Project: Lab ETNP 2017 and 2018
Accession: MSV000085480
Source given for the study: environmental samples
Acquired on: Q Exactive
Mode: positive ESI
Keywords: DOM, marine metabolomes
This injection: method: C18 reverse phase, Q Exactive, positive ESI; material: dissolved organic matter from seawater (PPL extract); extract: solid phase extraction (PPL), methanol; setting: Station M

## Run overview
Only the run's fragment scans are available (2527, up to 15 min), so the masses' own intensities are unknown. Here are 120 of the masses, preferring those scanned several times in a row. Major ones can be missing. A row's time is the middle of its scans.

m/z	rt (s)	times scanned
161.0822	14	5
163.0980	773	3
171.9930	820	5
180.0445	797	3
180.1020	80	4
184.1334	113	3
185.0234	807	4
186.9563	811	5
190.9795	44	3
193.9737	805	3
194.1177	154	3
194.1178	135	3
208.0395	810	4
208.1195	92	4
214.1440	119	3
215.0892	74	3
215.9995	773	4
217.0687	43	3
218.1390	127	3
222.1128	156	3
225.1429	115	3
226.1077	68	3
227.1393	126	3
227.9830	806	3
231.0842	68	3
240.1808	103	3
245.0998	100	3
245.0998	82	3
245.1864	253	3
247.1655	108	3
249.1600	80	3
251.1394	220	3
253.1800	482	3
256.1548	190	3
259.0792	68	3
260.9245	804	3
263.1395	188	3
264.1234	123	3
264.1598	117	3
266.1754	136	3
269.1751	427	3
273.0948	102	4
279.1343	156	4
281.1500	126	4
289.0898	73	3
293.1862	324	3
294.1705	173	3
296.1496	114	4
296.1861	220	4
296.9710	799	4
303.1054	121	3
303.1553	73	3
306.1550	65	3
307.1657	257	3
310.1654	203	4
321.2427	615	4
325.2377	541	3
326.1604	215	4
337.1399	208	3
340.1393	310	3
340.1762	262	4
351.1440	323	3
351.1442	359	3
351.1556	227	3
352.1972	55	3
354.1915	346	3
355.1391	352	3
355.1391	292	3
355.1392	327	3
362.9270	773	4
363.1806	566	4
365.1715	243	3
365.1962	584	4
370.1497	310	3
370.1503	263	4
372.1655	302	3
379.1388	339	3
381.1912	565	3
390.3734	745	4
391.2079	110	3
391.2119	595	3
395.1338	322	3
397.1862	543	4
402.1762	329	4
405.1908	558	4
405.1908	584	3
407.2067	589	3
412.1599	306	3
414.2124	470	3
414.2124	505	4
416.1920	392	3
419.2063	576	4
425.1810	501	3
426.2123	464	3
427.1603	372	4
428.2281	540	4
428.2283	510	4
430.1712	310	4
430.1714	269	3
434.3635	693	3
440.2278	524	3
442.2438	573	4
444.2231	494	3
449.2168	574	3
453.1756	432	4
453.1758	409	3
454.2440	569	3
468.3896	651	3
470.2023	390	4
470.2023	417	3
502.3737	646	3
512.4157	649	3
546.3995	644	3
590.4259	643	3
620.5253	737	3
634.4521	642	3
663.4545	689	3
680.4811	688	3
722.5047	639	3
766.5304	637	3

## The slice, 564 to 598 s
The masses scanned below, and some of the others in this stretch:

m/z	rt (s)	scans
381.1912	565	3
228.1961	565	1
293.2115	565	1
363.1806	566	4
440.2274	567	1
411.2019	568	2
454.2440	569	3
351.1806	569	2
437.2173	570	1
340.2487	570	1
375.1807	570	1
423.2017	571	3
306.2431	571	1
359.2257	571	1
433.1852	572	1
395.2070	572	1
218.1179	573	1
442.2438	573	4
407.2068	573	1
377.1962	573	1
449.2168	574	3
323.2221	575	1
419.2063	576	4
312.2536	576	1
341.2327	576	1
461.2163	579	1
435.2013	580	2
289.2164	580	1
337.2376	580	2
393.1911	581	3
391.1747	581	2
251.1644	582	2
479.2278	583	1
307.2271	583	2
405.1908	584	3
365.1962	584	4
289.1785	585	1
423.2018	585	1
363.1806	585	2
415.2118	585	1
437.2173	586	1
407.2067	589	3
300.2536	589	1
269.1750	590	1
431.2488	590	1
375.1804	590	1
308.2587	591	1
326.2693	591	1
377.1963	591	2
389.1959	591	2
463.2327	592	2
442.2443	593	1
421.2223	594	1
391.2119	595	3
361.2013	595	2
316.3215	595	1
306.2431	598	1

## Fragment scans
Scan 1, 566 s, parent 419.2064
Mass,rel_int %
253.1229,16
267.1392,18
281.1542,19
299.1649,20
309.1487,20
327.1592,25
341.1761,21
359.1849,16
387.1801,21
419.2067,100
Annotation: Ion formula C23H31O7+; adduct and structure open. (p = 1.00).
Peak assignments: 253.1229 C17H17O2+ loss of C6H14O5; 267.1392 C18H19O2+ loss of C5H12O5; 281.1542 C19H21O2+ loss of C4H10O5; 299.1649 C19H23O3+ loss of C4H8O4; 309.1487 C20H21O3+; 327.1592 C20H23O4+ loss of C3H8O3; 341.1761 C21H25O4+ loss of C2H6O3; 359.1849 C21H27O5+ loss of C2H4O2; 387.1801 C22H27O6+ loss of CH4O; 419.2067 C23H31O7+ precursor

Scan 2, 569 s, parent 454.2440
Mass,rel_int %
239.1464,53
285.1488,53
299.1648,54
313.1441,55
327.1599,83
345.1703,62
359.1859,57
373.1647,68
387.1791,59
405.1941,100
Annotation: Likely formula C23H32O8 ([M+NH4]+, ion C23H36NO8+). (p = 0.96).
Peak assignments: 327.1599 C20H23O4+; 345.1703 C20H25O5+; 359.1859 C21H27O5+; 373.1647 C21H25O6+

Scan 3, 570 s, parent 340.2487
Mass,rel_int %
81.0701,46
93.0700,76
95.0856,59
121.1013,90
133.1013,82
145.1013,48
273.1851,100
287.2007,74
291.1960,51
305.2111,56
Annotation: Ion formula C19H34NO4+; adduct and structure open. (p = 1.00).
Peak assignments: 81.0701 C6H9+; 93.0700 C7H9+; 95.0856 C7H11+; 121.1013 C9H13+; 133.1013 C10H13+; 145.1013 C11H13+; 273.1851 C18H25O2+; 287.2007 C19H27O2+ loss of 2 H2O + NH3; 291.1960 C18H27O3+; 305.2111 C19H29O3+ loss of H2O + NH3

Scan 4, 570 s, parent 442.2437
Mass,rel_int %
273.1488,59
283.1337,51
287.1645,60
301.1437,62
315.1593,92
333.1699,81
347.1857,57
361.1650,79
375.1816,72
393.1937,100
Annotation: Likely formula C22H32O8 ([M+NH4]+, ion C22H36NO8+). (p = 0.97).
Peak assignments: 315.1593 C19H23O4+; 333.1699 C19H25O5+; 347.1857 C20H27O5+; 361.1650 C20H25O6+; 375.1816 C21H27O6+

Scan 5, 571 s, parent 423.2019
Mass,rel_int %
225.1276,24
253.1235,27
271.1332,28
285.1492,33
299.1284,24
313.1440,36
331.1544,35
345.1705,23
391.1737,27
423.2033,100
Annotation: Likely formula C22H30O8 ([M+H]+, ion C22H31O8+). (p = 0.86).
Peak assignments: 225.1276 C16H17O+ loss of C6H14O7; 271.1332 C17H19O3+ loss of C5H12O5; 285.1492 C18H21O3+ loss of C4H10O5; 313.1440 C19H21O4+; 331.1544 C19H23O5+ loss of C3H8O3; 345.1705 C20H25O5+ loss of C2H6O3; 423.2033 C22H31O8+ precursor

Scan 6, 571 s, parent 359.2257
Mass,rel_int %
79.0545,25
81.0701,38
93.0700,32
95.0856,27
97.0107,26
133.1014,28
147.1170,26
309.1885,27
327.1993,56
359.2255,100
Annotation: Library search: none. Tentative formulas, best first: C19H35O4S+, score 0.49. Precursor loses CH4O to 327.1993. Fragments with one fitting formula: 147.1170 C11H15+, 133.1014 C10H13+, 95.0856 C7H11+, 93.0700 C7H9+, 81.0701 C6H9+, 79.0545 C6H7+.

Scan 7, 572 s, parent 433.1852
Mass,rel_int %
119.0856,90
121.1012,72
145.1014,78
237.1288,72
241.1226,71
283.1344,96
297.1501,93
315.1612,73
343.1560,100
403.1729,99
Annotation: Ion formula probably C21H30NaO8+. This ion alone may not settle the call. (p = 0.63).
Peak assignments: 119.0856 C9H11+; 121.1012 C9H13+; 145.1014 C11H13+; 241.1226 C16H17O2+; 403.1729 C20H28NaO7+ loss of CH2O

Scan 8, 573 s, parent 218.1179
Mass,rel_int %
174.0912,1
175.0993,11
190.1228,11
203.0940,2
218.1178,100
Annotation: Ion formula C13H16NO2+; adduct and structure open. (p = 0.99).
Peak assignments: 174.0912 C11H12NO+ loss of C2H4O; 175.0993 C11H13NO+•; 190.1228 C12H16NO+ loss of CO; 203.0940 C12H13NO2+•; 218.1178 C13H16NO2+ precursor

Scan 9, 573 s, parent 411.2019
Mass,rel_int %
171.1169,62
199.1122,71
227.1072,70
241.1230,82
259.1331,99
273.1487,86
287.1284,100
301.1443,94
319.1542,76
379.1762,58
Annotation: Likely formula C21H30O8 ([M+H]+, ion C21H31O8+). (p = 0.88).
Peak assignments: 171.1169 C13H15+; 199.1122 C14H15O+; 259.1331 C16H19O3+ loss of C5H12O5; 273.1487 C17H21O3+ loss of C4H10O5; 301.1443 C18H21O4+; 319.1542 C18H23O5+ loss of C3H8O3; 379.1762 C20H27O7+ loss of CH4O

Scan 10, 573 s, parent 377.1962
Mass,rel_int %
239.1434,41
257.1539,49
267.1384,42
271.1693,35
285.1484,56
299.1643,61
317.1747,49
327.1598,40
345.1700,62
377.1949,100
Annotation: Ion formula C21H29O6+; adduct and structure open. (p = 1.00).
Peak assignments: 239.1434 C17H19O+ loss of C4H10O5; 257.1539 C17H21O2+ loss of C4H8O4; 267.1384 C18H19O2+; 271.1693 C18H23O2+ loss of C3H6O4; 285.1484 C18H21O3+ loss of C3H8O3; 299.1643 C19H23O3+ loss of C2H6O3; 317.1747 C19H25O4+ loss of C2H4O2; 327.1598 C20H23O4+; 345.1700 C20H25O5+ loss of CH4O; 377.1949 C21H29O6+ precursor

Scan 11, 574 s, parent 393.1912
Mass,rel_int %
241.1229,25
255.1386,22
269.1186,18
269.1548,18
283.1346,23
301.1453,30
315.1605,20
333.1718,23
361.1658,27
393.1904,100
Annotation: Likely formula C21H28O7 ([M+H]+, ion C21H29O7+). (p = 0.84).
Peak assignments: 241.1229 C16H17O2+ loss of C5H12O5; 255.1386 C17H19O2+ loss of C4H10O5; 269.1548 C18H21O2+ loss of C3H8O5; 361.1658 C20H25O6+ loss of CH4O; 393.1904 C21H29O7+ precursor

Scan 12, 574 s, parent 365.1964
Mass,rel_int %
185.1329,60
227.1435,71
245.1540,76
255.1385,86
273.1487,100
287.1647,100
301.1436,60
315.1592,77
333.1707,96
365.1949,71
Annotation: Ion formula C20H29O6+; adduct and structure open. (p = 1.00).
Peak assignments: 185.1329 C14H17+ loss of C6H12O6; 227.1435 C16H19O+ loss of C4H10O5; 245.1540 C16H21O2+ loss of C4H8O4; 255.1385 C17H19O2+; 273.1487 C17H21O3+ loss of C3H8O3; 287.1647 C18H23O3+ loss of C2H6O3; 301.1436 C18H21O4+; 315.1592 C19H23O4+; 333.1707 C19H25O5+ loss of CH4O; 365.1949 C20H29O6+ precursor

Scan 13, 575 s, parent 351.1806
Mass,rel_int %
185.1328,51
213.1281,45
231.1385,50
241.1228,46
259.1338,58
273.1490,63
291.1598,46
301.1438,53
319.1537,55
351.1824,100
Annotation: Likely formula C19H26O6 ([M+H]+, ion C19H27O6+). (p = 0.85).
Peak assignments: 185.1328 C14H17+ loss of C5H10O6; 213.1281 C15H17O+ loss of C4H10O5; 231.1385 C15H19O2+ loss of C4H8O4; 241.1228 C16H17O2+; 259.1338 C16H19O3+ loss of C3H8O3; 273.1490 C17H21O3+ loss of C2H6O3; 291.1598 C17H23O4+ loss of C2H4O2; 301.1438 C18H21O4+; 319.1537 C18H23O5+ loss of CH4O; 351.1824 C19H27O6+ precursor

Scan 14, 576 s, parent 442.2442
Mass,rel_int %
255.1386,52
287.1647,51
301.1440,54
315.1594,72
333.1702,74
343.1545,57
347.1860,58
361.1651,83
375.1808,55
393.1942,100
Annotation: Likely formula C22H32O8 ([M+NH4]+, ion C22H36NO8+). (p = 0.98).
Peak assignments: 315.1594 C19H23O4+; 333.1702 C19H25O5+; 343.1545 C20H23O5+; 347.1860 C20H27O5+; 361.1651 C20H25O6+; 375.1808 C21H27O6+

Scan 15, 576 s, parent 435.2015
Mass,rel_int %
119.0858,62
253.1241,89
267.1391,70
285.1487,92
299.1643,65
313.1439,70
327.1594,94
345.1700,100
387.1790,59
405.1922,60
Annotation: Likely formula C23H30O8 ([M+H]+, ion C23H31O8+). (p = 0.84).
Peak assignments: 119.0858 C9H11+; 267.1391 C18H19O2+ loss of C5H12O6; 285.1487 C18H21O3+ loss of C5H10O5; 299.1643 C19H23O3+ loss of C4H8O5; 313.1439 C19H21O4+ loss of C4H10O4; 327.1594 C20H23O4+ loss of C3H8O4; 345.1700 C20H25O5+ loss of C3H6O3; 405.1922 C22H29O7+ loss of CH2O
Structure candidates for C23H30O8 [M+H]+, most likely first: Salvinorin B methoxymethyl ether, COCOC1CC(C(=O)OC)C2(C)CCC3C(=O)OC(c4ccoc4)CC3(C)C2C1=O: 0.16; none of these: 0.84

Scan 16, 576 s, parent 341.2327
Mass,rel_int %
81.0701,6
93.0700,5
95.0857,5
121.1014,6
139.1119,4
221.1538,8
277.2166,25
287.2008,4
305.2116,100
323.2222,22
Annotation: Ion formula C19H33O5+; adduct and structure open. (p = 0.98).
Peak assignments: 81.0701 C6H9+; 93.0700 C7H9+; 95.0857 C7H11+; 121.1014 C9H13+; 221.1538 C14H21O2+ loss of C5H12O3; 277.2166 C18H29O2+ loss of CH2O2 + H2O; 305.2116 C19H29O3+ loss of 2 H2O; 323.2222 C19H31O4+ loss of H2O

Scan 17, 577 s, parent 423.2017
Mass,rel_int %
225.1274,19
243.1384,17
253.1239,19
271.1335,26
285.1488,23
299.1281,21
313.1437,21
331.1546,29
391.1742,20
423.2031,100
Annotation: Likely formula C22H30O8 ([M+H]+, ion C22H31O8+). (p = 0.87).
Peak assignments: 225.1274 C16H17O+ loss of C6H14O7; 243.1384 C16H19O2+ loss of C6H12O6; 271.1335 C17H19O3+ loss of C5H12O5; 285.1488 C18H21O3+ loss of C4H10O5; 313.1437 C19H21O4+; 331.1546 C19H23O5+ loss of C3H8O3; 423.2031 C22H31O8+ precursor

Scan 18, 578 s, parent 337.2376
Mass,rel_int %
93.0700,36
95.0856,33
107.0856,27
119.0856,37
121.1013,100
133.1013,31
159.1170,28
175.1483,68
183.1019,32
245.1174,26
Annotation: Ion formula C20H33O4+; adduct and structure open. (p = 1.00).
Peak assignments: 93.0700 C7H9+; 95.0856 C7H11+; 107.0856 C8H11+; 119.0856 C9H11+; 121.1013 C9H13+; 133.1013 C10H13+; 159.1170 C12H15+ loss of C8H18O4; 175.1483 C13H19+ loss of C7H14O4; 183.1019 C10H15O3+ loss of C10H18O

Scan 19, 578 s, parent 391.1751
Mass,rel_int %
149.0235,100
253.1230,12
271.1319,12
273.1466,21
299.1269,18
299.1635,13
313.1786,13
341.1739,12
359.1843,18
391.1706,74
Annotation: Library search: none. No formula scored well.

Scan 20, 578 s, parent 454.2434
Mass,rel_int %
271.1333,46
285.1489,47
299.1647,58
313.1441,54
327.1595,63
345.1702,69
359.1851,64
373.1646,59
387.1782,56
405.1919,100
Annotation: Ion formula C23H36NO8+; adduct and structure open. (p = 1.00).
Peak assignments: 327.1595 C20H23O4+; 345.1702 C20H25O5+; 359.1851 C21H27O5+; 373.1646 C21H25O6+; 405.1919 C22H29O7+

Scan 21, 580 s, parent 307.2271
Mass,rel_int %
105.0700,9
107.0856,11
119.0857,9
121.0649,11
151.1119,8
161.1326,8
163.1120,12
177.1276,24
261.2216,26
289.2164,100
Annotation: Ion formula C19H31O3+; adduct and structure open. (p = 1.00).
Peak assignments: 105.0700 C8H9+; 107.0856 C8H11+; 119.0857 C9H11+ loss of C10H20O3; 121.0649 C8H9O+ loss of C11H22O2; 151.1119 C10H15O+ loss of C9H16O2; 161.1326 C12H17+ loss of C7H14O3; 163.1120 C11H15O+ loss of C8H16O2; 177.1276 C12H17O+ loss of C7H14O2; 261.2216 C18H29O+ loss of CH2O2; 289.2164 C19H29O2+ loss of H2O

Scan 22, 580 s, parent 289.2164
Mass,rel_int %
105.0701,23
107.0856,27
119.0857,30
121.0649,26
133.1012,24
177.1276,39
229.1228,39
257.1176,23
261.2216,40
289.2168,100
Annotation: Ion formula C19H29O2+; adduct and structure open. (p = 1.00).
Peak assignments: 105.0701 C8H9+ loss of C11H20O2; 107.0856 C8H11+ loss of C11H18O2; 119.0857 C9H11+ loss of C10H18O2; 121.0649 C8H9O+ loss of C11H20O; 133.1012 C10H13+ loss of C9H16O2; 177.1276 C12H17O+ loss of C7H12O; 261.2216 C18H29O+ loss of CO; 289.2168 C19H29O2+ precursor

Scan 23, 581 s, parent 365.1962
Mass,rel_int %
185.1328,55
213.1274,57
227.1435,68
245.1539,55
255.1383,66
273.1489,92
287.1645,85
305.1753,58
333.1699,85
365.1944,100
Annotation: Ion formula C20H29O6+; adduct and structure open. (p = 1.00).
Peak assignments: 185.1328 C14H17+ loss of C6H12O6; 213.1274 C15H17O+ loss of C5H12O5; 227.1435 C16H19O+ loss of C4H10O5; 245.1539 C16H21O2+ loss of C4H8O4; 255.1383 C17H19O2+; 273.1489 C17H21O3+ loss of C3H8O3; 287.1645 C18H23O3+ loss of C2H6O3; 305.1753 C18H25O4+ loss of C2H4O2; 333.1699 C19H25O5+ loss of CH4O; 365.1944 C20H29O6+ precursor

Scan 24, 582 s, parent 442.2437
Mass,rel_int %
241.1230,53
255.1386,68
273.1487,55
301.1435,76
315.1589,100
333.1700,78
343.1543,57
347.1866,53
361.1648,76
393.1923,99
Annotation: Likely formula C22H32O8 ([M+NH4]+, ion C22H36NO8+). (p = 0.97).
Peak assignments: 241.1230 C16H17O2+; 315.1589 C19H23O4+; 333.1700 C19H25O5+; 343.1543 C20H23O5+; 347.1866 C20H27O5+; 361.1648 C20H25O6+; 393.1923 C21H29O7+

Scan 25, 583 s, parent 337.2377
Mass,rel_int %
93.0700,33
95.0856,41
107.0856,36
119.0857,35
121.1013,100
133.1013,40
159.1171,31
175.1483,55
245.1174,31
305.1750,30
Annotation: Ion formula C20H33O4+; adduct and structure open. (p = 1.00).
Peak assignments: 93.0700 C7H9+; 95.0856 C7H11+; 107.0856 C8H11+; 119.0857 C9H11+; 121.1013 C9H13+; 133.1013 C10H13+; 159.1171 C12H15+ loss of C8H18O4; 175.1483 C13H19+ loss of C7H14O4

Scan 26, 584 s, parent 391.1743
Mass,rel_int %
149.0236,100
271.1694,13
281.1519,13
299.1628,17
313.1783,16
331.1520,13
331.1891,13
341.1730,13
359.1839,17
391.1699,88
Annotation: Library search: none. No formula scored well.

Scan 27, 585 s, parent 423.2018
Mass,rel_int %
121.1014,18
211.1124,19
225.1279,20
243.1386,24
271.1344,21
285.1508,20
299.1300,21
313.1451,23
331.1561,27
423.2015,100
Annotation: Ion formula probably C22H31O8+. This ion alone may not settle the call. (p = 0.86).
Peak assignments: 121.1014 C9H13+; 211.1124 C15H15O+; 225.1279 C16H17O+ loss of C6H14O7; 243.1386 C16H19O2+ loss of C6H12O6; 423.2015 C22H31O8+ precursor

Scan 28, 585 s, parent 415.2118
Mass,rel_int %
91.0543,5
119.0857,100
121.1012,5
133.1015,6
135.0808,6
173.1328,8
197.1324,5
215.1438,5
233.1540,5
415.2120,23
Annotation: Ion formula C24H31O6+; adduct and structure open. (p = 0.99).
Peak assignments: 91.0543 C7H7+; 119.0857 C9H11+; 121.1012 C9H13+; 133.1015 C10H13+; 135.0808 C9H11O+; 173.1328 C13H17+; 197.1324 C15H17+; 215.1438 C15H19O+; 233.1540 C15H21O2+ loss of C9H10O4; 415.2120 C24H31O6+ precursor

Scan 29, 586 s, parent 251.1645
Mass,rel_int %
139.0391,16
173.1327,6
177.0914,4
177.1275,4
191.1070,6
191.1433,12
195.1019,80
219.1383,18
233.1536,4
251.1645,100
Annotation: Likely formula C15H22O3 ([M+H]+, ion C15H23O3+). (p = 0.94).
Peak assignments: 139.0391 C7H7O3+ loss of C8H16; 173.1327 C13H17+ loss of C2H6O3; 177.0914 C11H13O2+ loss of C4H10O; 177.1275 C12H17O+ loss of C3H6O2; 191.1070 C12H15O2+ loss of C3H8O; 191.1433 C13H19O+ loss of C2H4O2; 195.1019 C11H15O3+ loss of C4H8; 219.1383 C14H19O2+ loss of CH4O; 233.1536 C15H21O2+ loss of H2O; 251.1645 C15H23O3+ precursor

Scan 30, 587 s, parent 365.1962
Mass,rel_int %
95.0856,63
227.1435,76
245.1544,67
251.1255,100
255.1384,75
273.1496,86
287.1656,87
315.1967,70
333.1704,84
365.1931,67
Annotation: Likely formula C20H28O6 ([M+H]+, ion C20H29O6+). (p = 0.74).
Peak assignments: 95.0856 C7H11+; 227.1435 C16H19O+ loss of C4H10O5; 245.1544 C16H21O2+ loss of C4H8O4; 255.1384 C17H19O2+; 273.1496 C17H21O3+ loss of C3H8O3; 333.1704 C19H25O5+ loss of CH4O; 365.1931 C20H29O6+ precursor
Structure candidates for C20H28O6 [M+H]+, most likely first: COC(=O)C12CC3(C)CC(CC=C(C)C(=O)O)(C1)CC(C(=O)OC)(C3)C2: 0.05; COC(=O)C(C)=CC12CC3(C)CC(C(=O)OC)(C1)CC(C(=O)OC)(C3)C2: 0.05; Penioxalicin, C=C1CC2OC(=O)C(C)C2C(C)(CC(=O)O)C1CCC(C)=C(C)C(=O)O: 0.04; COC(=O)C1(C)CCCC2(C)C(CCC3=CC(=O)OC3)OC(=O)CCC12: 0.04; none of these: 0.82

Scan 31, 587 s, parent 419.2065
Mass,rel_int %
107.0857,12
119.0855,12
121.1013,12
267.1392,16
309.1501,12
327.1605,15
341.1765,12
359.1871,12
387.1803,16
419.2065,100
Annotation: Ion formula C23H31O7+; adduct and structure open. (p = 1.00).
Peak assignments: 107.0857 C8H11+; 119.0855 C9H11+; 121.1013 C9H13+; 267.1392 C18H19O2+ loss of C5H12O5; 327.1605 C20H23O4+ loss of C3H8O3; 387.1803 C22H27O6+ loss of CH4O; 419.2065 C23H31O7+ precursor

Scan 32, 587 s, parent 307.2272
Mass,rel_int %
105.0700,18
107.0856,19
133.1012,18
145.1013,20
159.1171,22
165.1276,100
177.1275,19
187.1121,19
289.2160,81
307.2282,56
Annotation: Ion formula C19H31O3+; adduct and structure open. (p = 1.00).
Peak assignments: 105.0700 C8H9+; 107.0856 C8H11+; 133.1012 C10H13+ loss of C9H18O3; 145.1013 C11H13+ loss of C8H18O3; 159.1171 C12H15+ loss of C7H16O3; 165.1276 C11H17O+ loss of C8H14O2; 177.1275 C12H17O+ loss of C7H14O2; 289.2160 C19H29O2+ loss of H2O; 307.2282 C19H31O3+ precursor
Structure candidates for C19H30O3 [M+H]+, most likely first: 9-(3-methyl-5-pentylfuran-2-yl)non-8-enoic acid, CCCCCc1cc(C)c(C=CCCCCCCC(=O)O)o1: 0.17; none of these: 0.83

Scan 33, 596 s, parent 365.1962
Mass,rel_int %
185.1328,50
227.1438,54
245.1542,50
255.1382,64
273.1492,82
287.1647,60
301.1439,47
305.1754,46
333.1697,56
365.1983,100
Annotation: Ion formula C20H29O6+; adduct and structure open. (p = 1.00).
Peak assignments: 185.1328 C14H17+ loss of C6H12O6; 227.1438 C16H19O+ loss of C4H10O5; 245.1542 C16H21O2+ loss of C4H8O4; 255.1382 C17H19O2+; 273.1492 C17H21O3+ loss of C3H8O3; 287.1647 C18H23O3+ loss of C2H6O3; 301.1439 C18H21O4+; 305.1754 C18H25O4+ loss of C2H4O2; 333.1697 C19H25O5+ loss of CH4O; 365.1983 C20H29O6+ precursor

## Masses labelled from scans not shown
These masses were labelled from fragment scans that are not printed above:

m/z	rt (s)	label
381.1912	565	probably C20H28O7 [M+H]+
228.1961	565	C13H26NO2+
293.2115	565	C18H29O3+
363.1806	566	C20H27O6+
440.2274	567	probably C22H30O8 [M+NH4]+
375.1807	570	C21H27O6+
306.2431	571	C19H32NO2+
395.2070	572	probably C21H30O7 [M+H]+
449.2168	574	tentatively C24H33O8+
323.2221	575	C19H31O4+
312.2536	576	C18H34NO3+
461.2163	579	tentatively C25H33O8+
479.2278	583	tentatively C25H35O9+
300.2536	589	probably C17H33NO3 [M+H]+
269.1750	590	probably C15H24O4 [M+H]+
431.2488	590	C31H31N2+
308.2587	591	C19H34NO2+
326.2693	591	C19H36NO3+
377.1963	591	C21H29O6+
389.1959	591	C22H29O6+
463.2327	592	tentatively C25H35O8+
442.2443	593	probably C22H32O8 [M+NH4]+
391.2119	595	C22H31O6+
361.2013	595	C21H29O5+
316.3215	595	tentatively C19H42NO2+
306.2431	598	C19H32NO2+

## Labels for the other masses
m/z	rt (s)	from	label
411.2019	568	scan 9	probably C21H30O8 [M+H]+
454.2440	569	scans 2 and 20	probably C23H32O8 [M+NH4]+
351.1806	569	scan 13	probably C19H26O6 [M+H]+
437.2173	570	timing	probably [M+H]+ of the molecule that gives 454.2440 (C23H32O8)
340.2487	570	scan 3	C19H34NO4+
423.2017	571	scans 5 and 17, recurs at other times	probably C22H30O8 [M+H]+ (perhaps background, or a peak's tail)
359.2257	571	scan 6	unknown
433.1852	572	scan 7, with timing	probably [M+Na]+ of the molecule that gives 411.2019 (C21H30O8)
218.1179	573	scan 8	C13H16NO2+
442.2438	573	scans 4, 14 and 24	probably C22H32O8 [M+NH4]+
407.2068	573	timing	probably [M+H-H2O]+ of the molecule that gives 442.2438 (C22H32O8)
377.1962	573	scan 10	C21H29O6+
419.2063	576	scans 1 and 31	C23H31O7+
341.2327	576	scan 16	C19H33O5+
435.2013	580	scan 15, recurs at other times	probably C23H30O8 [M+H]+ (perhaps background, or a peak's tail)
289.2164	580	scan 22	C19H29O2+
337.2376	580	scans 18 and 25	C20H33O4+
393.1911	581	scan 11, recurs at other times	probably C21H28O7 [M+H]+ (perhaps background, or a peak's tail)
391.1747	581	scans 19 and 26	unknown
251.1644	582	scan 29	probably C15H22O3 [M+H]+
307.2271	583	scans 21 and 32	C19H31O3+
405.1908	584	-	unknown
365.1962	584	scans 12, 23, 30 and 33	probably C20H28O6 [M+H]+
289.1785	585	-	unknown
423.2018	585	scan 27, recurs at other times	tentatively C22H31O8+ (perhaps background, or a peak's tail)
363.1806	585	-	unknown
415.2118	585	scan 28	C24H31O6+
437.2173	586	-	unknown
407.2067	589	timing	probably [M+H-H2O]+ of the molecule that gives 442.2443 (C22H32O8)
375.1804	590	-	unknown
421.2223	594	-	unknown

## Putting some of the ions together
- At 568 s, 2 masses probably come from one molecule, C21H30O8: 411.2019 [M+H]+ and 433.1852 [M+Na]+.
- At 569 s, 2 masses probably come from one molecule, C23H32O8: 454.2440 [M+NH4]+ and 437.2173 [M+H]+.
- At 573 s, 2 masses probably come from one molecule, C22H32O8: 442.2438 [M+NH4]+ and 407.2068 [M+H-H2O]+.
- At 593 s, 2 masses probably come from one molecule, C22H32O8: 442.2443 [M+NH4]+ and 407.2067 [M+H-H2O]+.